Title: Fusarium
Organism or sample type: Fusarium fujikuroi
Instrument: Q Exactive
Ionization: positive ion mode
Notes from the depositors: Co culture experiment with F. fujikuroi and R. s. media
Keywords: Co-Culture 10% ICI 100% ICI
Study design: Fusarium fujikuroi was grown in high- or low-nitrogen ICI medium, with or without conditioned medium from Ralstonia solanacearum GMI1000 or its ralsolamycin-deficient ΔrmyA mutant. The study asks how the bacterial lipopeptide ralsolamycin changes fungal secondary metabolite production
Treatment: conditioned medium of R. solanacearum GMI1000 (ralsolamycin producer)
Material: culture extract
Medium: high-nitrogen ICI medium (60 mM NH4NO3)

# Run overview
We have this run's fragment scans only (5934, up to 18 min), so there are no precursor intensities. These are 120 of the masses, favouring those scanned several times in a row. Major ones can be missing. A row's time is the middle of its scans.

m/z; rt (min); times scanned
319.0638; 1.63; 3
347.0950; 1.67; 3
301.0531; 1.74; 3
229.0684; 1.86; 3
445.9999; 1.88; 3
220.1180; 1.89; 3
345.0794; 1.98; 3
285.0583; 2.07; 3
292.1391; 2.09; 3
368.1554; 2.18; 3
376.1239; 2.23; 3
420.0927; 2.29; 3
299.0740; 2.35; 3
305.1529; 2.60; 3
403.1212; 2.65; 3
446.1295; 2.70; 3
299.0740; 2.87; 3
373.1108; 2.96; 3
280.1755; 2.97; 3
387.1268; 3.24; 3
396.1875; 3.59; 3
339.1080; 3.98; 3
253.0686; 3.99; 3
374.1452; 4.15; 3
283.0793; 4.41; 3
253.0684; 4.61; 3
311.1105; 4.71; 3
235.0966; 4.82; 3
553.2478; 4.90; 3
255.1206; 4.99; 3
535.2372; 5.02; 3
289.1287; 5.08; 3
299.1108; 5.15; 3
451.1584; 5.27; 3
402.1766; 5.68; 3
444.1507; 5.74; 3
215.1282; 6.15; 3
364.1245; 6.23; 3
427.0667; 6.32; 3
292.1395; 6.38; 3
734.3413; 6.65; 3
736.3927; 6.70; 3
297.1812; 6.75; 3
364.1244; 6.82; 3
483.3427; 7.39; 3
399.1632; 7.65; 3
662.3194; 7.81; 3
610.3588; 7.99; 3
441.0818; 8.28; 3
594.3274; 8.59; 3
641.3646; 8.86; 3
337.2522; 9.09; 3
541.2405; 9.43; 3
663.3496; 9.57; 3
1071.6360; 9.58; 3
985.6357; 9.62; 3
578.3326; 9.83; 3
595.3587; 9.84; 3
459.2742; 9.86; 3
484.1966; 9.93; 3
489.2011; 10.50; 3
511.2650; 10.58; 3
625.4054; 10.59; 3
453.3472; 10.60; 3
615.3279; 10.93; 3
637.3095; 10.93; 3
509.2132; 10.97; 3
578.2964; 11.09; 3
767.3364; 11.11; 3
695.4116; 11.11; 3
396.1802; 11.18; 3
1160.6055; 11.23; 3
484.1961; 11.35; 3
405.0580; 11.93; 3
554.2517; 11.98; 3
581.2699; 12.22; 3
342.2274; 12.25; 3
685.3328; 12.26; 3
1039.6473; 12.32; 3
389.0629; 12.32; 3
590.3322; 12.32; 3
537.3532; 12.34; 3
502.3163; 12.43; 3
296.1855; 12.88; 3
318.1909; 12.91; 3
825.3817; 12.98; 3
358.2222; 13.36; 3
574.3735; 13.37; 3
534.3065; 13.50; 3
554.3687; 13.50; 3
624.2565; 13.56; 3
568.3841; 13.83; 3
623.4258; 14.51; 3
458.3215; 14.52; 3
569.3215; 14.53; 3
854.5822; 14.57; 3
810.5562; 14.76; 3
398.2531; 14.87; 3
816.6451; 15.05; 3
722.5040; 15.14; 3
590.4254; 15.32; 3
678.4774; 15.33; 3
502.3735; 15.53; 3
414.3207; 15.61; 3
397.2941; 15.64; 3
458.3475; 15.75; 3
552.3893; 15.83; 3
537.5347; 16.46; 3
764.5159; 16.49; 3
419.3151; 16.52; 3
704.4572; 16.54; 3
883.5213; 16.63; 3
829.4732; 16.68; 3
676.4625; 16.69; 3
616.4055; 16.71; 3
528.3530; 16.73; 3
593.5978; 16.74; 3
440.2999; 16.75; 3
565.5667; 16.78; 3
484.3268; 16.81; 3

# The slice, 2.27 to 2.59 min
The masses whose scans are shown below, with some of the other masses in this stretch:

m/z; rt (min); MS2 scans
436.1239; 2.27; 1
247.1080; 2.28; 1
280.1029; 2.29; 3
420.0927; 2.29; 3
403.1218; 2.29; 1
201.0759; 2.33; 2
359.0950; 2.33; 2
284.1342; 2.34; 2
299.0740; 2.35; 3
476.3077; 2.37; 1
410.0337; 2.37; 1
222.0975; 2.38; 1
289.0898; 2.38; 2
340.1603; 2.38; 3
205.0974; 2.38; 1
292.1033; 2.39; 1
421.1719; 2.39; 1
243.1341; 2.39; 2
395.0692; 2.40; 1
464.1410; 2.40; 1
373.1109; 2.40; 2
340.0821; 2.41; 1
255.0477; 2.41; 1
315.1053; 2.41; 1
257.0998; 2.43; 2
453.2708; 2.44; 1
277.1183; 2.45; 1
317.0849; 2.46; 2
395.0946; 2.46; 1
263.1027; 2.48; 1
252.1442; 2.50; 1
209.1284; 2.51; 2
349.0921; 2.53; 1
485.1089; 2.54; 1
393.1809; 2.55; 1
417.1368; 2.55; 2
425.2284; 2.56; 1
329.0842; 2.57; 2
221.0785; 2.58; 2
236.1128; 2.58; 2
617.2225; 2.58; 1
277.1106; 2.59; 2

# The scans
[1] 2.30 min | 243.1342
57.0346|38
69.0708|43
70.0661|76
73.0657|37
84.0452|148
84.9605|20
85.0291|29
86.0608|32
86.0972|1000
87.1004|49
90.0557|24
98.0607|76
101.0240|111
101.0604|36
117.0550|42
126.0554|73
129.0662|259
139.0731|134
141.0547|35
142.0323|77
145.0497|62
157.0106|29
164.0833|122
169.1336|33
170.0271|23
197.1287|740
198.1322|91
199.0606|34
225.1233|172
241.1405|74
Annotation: Likely formula C11H18N2O4 ([M+H]+, ion C11H19N2O4+). Class: Carboxylic acids and derivatives.
Structure candidates for C11H18N2O4 [M+H]+, most likely first:
  3-(5-butan-2-yl-3,6-dioxopiperazin-2-yl)propanoic acid, CCC(C)C1NC(=O)C(CCC(=O)O)NC1=O (7%)
  PyroglutamylIsoleucine, CCC(C)C(NC(=O)C1CCC(=O)N1)C(=O)O (6%)
  Pyroglutamylleucine, CC(C)CC(NC(=O)C1CCC(=O)N1)C(=O)O (5%)
  something else (82%)
Peak assignments:
  225.1233 C11H17N2O3+ (H2O lost)
  197.1287 C10H17N2O2+ (CH2O2 lost)
  164.0833 C10H12O2+•
  145.0497 C6H9O4+ (C5H10N2 lost)
  129.0662 C5H9N2O2+
  126.0554 C6H8NO2+
  117.0550 C5H9O3+
  101.0240 C4H5O3+
  98.0607 C5H8NO+
  86.0972 C5H12N+
  84.0452 C4H6NO+
  70.0661 C4H8N+
  69.0708 C5H9+

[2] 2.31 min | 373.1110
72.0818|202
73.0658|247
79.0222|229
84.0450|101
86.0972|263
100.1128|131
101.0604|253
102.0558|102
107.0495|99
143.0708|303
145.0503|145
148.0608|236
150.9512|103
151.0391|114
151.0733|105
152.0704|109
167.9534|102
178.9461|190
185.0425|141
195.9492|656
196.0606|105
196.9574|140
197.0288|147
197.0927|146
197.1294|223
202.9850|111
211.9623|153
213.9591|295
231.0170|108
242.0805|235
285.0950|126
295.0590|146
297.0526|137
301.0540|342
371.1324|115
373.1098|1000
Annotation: Small ions: 107.0495 C7H7O+, 102.0558 C4H8NO2+, 101.0604 C5H9O2+, 100.1128 C6H14N+, 86.0972 C5H12N+, 84.0450 C4H6NO+. No confident formula. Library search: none.

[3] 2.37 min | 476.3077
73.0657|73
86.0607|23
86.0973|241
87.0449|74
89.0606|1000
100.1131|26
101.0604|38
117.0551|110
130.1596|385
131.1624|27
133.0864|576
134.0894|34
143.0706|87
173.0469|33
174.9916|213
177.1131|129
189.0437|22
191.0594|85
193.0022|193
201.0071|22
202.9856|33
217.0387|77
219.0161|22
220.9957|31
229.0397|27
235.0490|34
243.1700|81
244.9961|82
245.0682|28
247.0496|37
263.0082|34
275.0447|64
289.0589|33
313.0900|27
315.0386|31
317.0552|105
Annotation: Ion formula probably C20H46NO11+. A better scan would help confirm this.
Peak assignments:
  177.1131 C8H17O4+
  133.0864 C6H13O3+
  117.0551 C5H9O3+
  89.0606 C4H9O2+
  87.0449 C4H7O2+
  73.0657 C4H9O+

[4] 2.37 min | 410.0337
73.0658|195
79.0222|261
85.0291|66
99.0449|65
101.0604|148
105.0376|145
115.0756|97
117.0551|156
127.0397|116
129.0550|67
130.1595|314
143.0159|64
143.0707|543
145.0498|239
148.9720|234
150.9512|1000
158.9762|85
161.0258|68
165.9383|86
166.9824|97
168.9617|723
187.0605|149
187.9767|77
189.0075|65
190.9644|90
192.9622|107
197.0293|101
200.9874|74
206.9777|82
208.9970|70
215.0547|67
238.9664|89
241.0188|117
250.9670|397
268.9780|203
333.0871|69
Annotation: Small ions: 130.1595 C8H20N+, 129.0550 C6H9O3+, 127.0397 C6H7O3+, 117.0551 C5H9O3+, 115.0756 C6H11O2+, 101.0604 C5H9O2+, 99.0449 C5H7O2+, 85.0291 C4H5O2+. No confident formula. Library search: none.

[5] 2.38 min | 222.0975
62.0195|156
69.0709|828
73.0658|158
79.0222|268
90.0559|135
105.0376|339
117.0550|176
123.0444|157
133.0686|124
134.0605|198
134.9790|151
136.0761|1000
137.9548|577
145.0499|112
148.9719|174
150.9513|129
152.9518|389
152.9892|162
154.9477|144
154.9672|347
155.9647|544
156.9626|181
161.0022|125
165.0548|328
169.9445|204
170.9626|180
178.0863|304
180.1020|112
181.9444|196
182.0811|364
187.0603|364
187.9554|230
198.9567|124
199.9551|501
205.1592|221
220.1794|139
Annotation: Likely formula C8H12O6 ([M+NH4]+, ion C8H16NO6+). Some main peaks are unassigned, so the spectrum may be mixed.

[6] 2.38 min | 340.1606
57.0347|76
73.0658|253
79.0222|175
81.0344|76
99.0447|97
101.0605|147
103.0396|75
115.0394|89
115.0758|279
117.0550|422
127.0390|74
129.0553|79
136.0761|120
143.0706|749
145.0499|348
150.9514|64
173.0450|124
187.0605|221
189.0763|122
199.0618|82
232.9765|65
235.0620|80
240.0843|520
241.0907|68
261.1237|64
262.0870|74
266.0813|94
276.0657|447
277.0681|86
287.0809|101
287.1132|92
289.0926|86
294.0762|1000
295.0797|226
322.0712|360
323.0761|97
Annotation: Ion formula probably C13H26NO9+. This ion alone may not settle the call.
Peak assignments:
  287.1132 C13H19O7+ (2 H2O + NH3 lost)
  189.0763 C8H13O5+
  187.0605 C8H11O5+
  173.0450 C7H9O5+
  145.0499 C6H9O4+
  136.0761 C8H10NO+
  129.0553 C6H9O3+
  127.0390 C6H7O3+
  117.0550 C5H9O3+
  115.0758 C6H11O2+
  115.0394 C5H7O3+
  103.0396 C4H7O3+
  101.0605 C5H9O2+
  99.0447 C5H7O2+
  81.0344 C5H5O+
  73.0658 C4H9O+

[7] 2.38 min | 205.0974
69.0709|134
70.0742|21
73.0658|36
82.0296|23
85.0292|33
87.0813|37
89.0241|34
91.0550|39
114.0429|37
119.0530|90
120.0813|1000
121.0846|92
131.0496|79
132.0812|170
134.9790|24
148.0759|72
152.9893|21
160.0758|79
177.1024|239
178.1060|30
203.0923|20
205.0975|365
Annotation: [M+H]+ of C11H12N2O2; a weak lead is O=C1CNC(=O)C(Cc2ccccc2)N1 or something close to it.
Peak assignments:
  177.1024 C10H13N2O+ (CO lost)
  160.0758 C10H10NO+ (CH3NO lost)
  148.0759 C9H10NO+ (C2H3NO lost)
  132.0812 C9H10N+ (C2H3NO2 lost)
  131.0496 C9H7O+ (C2H6N2O lost)
  120.0813 C8H10N+ (C3H3NO2 lost)
  69.0709 C5H9+

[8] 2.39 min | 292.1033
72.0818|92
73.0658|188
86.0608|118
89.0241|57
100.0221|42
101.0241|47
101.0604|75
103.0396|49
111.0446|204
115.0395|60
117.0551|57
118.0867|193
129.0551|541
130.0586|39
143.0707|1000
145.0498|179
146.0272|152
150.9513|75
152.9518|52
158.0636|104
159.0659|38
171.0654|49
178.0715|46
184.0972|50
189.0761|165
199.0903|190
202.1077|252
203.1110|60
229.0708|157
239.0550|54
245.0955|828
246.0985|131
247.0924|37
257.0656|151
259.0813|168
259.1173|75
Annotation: Small ions: 129.0551 C6H9O3+, 118.0867 C5H12NO2+, 117.0551 C5H9O3+, 115.0395 C5H7O3+, 111.0446 C6H7O2+, 101.0604 C5H9O2+, 89.0241 C3H5O3+, 86.0608 C4H8NO+. No confident formula. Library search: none.

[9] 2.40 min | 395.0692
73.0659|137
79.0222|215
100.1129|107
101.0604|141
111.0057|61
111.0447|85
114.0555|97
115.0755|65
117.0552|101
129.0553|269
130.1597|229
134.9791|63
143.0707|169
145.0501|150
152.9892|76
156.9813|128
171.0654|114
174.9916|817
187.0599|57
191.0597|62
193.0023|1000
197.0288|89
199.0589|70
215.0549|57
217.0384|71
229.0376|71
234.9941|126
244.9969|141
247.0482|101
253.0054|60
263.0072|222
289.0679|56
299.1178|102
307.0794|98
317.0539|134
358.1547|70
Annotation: Small ions: 145.0501 C6H9O4+, 130.1597 C8H20N+, 129.0553 C6H9O3+, 117.0552 C5H9O3+, 115.0755 C6H11O2+, 114.0555 C5H8NO2+, 111.0447 C6H7O2+, 101.0604 C5H9O2+, 100.1129 C6H14N+. No confident formula. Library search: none.

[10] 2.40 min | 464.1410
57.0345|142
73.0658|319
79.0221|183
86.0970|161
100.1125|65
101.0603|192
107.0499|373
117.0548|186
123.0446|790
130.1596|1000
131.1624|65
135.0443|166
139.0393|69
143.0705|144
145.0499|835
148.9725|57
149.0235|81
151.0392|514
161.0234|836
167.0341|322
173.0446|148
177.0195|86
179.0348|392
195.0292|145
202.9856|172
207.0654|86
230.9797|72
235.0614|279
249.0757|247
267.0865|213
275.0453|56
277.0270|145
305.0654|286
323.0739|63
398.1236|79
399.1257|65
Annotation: Small ions: 139.0393 C7H7O3+, 130.1596 C8H20N+, 123.0446 C7H7O2+, 117.0548 C5H9O3+, 107.0499 C7H7O+, 101.0603 C5H9O2+, 100.1125 C6H14N+, 86.0970 C5H12N+. Formula candidates: C18H26NO13+, score 0.41; C19H30NO8S2+, score 0.10. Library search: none.

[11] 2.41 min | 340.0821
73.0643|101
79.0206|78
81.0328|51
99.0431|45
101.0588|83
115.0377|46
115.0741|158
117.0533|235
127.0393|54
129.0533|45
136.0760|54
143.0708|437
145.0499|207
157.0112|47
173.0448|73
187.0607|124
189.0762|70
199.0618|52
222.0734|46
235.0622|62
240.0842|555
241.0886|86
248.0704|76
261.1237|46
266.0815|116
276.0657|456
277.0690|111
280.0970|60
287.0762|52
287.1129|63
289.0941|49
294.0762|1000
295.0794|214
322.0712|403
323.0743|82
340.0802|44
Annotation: Ion formula probably C18H14NO6+.

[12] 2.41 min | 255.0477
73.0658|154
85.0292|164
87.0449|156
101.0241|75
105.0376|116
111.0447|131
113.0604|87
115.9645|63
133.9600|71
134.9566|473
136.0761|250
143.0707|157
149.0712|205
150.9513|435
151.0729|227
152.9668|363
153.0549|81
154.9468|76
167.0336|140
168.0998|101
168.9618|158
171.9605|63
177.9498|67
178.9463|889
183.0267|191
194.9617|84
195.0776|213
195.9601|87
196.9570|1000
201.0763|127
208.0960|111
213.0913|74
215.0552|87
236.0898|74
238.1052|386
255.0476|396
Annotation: Small ions: 153.0549 C8H9O3+, 113.0604 C6H9O2+, 111.0447 C6H7O2+, 101.0241 C4H5O3+, 87.0449 C4H7O2+, 85.0292 C4H5O2+. No confident formula. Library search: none.

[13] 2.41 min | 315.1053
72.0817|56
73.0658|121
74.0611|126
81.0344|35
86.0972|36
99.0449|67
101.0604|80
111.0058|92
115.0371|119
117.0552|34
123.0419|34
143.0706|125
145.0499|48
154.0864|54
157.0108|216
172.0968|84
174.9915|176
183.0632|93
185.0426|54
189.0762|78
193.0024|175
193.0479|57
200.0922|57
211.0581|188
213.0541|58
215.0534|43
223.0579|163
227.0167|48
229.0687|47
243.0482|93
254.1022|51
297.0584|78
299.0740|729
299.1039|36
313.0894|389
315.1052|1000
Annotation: Precursor loses C5H8O4 to 183.0632. Small ions: 101.0604 C5H9O2+, 99.0449 C5H7O2+. No confident formula. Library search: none.

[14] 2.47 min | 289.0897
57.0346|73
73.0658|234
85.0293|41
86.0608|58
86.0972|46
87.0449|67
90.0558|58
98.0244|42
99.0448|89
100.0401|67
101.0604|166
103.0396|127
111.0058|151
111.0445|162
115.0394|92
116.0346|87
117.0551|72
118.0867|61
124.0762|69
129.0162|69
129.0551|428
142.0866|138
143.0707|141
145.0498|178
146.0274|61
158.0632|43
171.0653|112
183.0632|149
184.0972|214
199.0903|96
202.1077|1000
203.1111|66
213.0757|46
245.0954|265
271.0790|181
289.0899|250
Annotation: Small ions: 142.0866 C7H12NO2+, 129.0551 C6H9O3+, 124.0762 C7H10NO+, 118.0867 C5H12NO2+, 117.0551 C5H9O3+, 116.0346 C4H6NO3+, 115.0394 C5H7O3+, 111.0445 C6H7O2+, 103.0396 C4H7O3+, 101.0604 C5H9O2+, 100.0401 C4H6NO2+, 99.0448 C5H7O2+, 90.0558 C3H8NO2+, 87.0449 C4H7O2+, 86.0608 C4H8NO+. No confident formula. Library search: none.

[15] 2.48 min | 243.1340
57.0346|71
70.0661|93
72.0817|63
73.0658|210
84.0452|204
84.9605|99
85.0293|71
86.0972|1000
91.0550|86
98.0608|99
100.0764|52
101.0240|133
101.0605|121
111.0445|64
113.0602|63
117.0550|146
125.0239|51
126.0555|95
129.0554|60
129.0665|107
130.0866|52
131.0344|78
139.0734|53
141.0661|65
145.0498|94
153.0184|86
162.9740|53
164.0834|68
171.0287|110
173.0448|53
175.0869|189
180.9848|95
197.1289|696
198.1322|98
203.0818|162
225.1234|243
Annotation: Likely formula C11H18N2O4 ([M+H]+, ion C11H19N2O4+).
Peak assignments:
  225.1234 C11H17N2O3+ (H2O lost)
  197.1289 C10H17N2O2+ (CH2O2 lost)
  175.0869 C10H11N2O+
  145.0498 C6H9O4+ (C5H10N2 lost)
  141.0661 C6H9N2O2+
  131.0344 C5H7O4+
  130.0866 C6H12NO2+
  129.0665 C5H9N2O2+
  129.0554 C6H9O3+
  126.0555 C6H8NO2+
  125.0239 C6H5O3+
  117.0550 C5H9O3+
  113.0602 C6H9O2+
  111.0445 C6H7O2+
  101.0605 C5H9O2+
  101.0240 C4H5O3+
  100.0764 C5H10NO+
  98.0608 C5H8NO+
  91.0550 C7H7+
  86.0972 C5H12N+
  85.0293 C4H5O2+
  84.0452 C4H6NO+
  73.0658 C4H9O+
  72.0817 C4H10N+
  70.0661 C4H8N+
  57.0346 C3H5O+

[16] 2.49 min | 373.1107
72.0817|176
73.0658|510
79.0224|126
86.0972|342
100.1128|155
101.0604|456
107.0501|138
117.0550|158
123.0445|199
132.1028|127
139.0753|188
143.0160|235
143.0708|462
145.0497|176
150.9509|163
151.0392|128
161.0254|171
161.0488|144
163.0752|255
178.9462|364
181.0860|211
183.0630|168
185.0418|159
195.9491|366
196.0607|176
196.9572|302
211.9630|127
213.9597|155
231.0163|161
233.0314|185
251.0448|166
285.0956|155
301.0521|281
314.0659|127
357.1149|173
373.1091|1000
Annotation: Small ions: 132.1028 C6H14NO2+, 123.0445 C7H7O2+, 117.0550 C5H9O3+, 107.0501 C7H7O+, 101.0604 C5H9O2+, 100.1128 C6H14N+, 86.0972 C5H12N+, 72.0817 C4H10N+. No confident formula. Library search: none.

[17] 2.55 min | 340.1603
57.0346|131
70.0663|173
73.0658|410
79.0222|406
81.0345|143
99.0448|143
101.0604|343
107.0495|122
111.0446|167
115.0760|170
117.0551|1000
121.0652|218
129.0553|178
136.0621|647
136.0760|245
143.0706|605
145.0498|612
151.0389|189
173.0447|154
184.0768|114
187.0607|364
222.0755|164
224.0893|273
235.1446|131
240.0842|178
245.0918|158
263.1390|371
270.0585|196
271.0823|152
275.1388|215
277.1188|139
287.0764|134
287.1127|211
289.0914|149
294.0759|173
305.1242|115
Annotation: Ion formula probably C13H26NO9+. This ion alone may not settle the call.
Peak assignments:
  305.1242 C13H21O8+ (H2O + NH3 lost)
  287.1127 C13H19O7+ (2 H2O + NH3 lost)
  187.0607 C8H11O5+
  184.0768 C12H10NO+
  173.0447 C7H9O5+
  151.0389 C8H7O3+
  145.0498 C6H9O4+
  136.0760 C8H10NO+
  129.0553 C6H9O3+
  121.0652 C8H9O+
  117.0551 C5H9O3+
  115.0760 C6H11O2+
  111.0446 C6H7O2+
  107.0495 C7H7O+
  101.0604 C5H9O2+
  99.0448 C5H7O2+
  81.0345 C5H5O+
  73.0658 C4H9O+
  70.0663 C4H8N+
  57.0346 C3H5O+

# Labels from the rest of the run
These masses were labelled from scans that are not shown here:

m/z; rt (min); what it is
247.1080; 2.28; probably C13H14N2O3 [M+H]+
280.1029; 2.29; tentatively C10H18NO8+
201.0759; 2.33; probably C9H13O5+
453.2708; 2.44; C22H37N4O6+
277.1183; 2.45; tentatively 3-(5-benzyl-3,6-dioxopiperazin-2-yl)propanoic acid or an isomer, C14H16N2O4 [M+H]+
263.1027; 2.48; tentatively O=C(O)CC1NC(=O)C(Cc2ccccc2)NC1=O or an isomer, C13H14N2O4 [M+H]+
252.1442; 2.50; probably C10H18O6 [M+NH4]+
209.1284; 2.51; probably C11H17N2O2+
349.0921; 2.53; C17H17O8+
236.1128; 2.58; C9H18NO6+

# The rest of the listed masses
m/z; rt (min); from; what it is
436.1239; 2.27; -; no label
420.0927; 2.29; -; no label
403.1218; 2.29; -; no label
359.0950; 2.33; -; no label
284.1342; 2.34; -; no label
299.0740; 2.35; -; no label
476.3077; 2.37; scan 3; tentatively C20H46NO11+
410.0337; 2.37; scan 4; no label
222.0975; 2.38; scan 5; probably C8H12O6 [M+NH4]+ (the spectrum may be mixed)
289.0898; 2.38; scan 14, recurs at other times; no label (perhaps background, or a peak's tail)
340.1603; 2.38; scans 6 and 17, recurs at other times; tentatively C13H26NO9+ (perhaps background, or a peak's tail)
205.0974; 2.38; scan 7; tentatively O=C1CNC(=O)C(Cc2ccccc2)N1 or an isomer, C11H12N2O2 [M+H]+
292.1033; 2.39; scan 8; no label
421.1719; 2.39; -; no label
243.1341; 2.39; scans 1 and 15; probably C11H18N2O4 [M+H]+
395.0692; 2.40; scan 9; no label
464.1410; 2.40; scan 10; no label
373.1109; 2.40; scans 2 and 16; no label
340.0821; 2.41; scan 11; tentatively C18H14NO6+
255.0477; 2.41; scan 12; no label
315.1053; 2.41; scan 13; no label
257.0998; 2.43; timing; probably [M+Na]+ of the molecule that gives 252.1442 (C10H18O6)
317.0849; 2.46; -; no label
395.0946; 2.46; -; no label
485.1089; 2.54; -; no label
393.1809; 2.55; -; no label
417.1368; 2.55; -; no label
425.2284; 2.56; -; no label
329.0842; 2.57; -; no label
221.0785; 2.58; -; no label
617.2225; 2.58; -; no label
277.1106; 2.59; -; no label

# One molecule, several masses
- At 2.50 min, 2 masses probably come from one molecule, C10H18O6: 252.1442 [M+NH4]+ and 257.0998 [M+Na]+.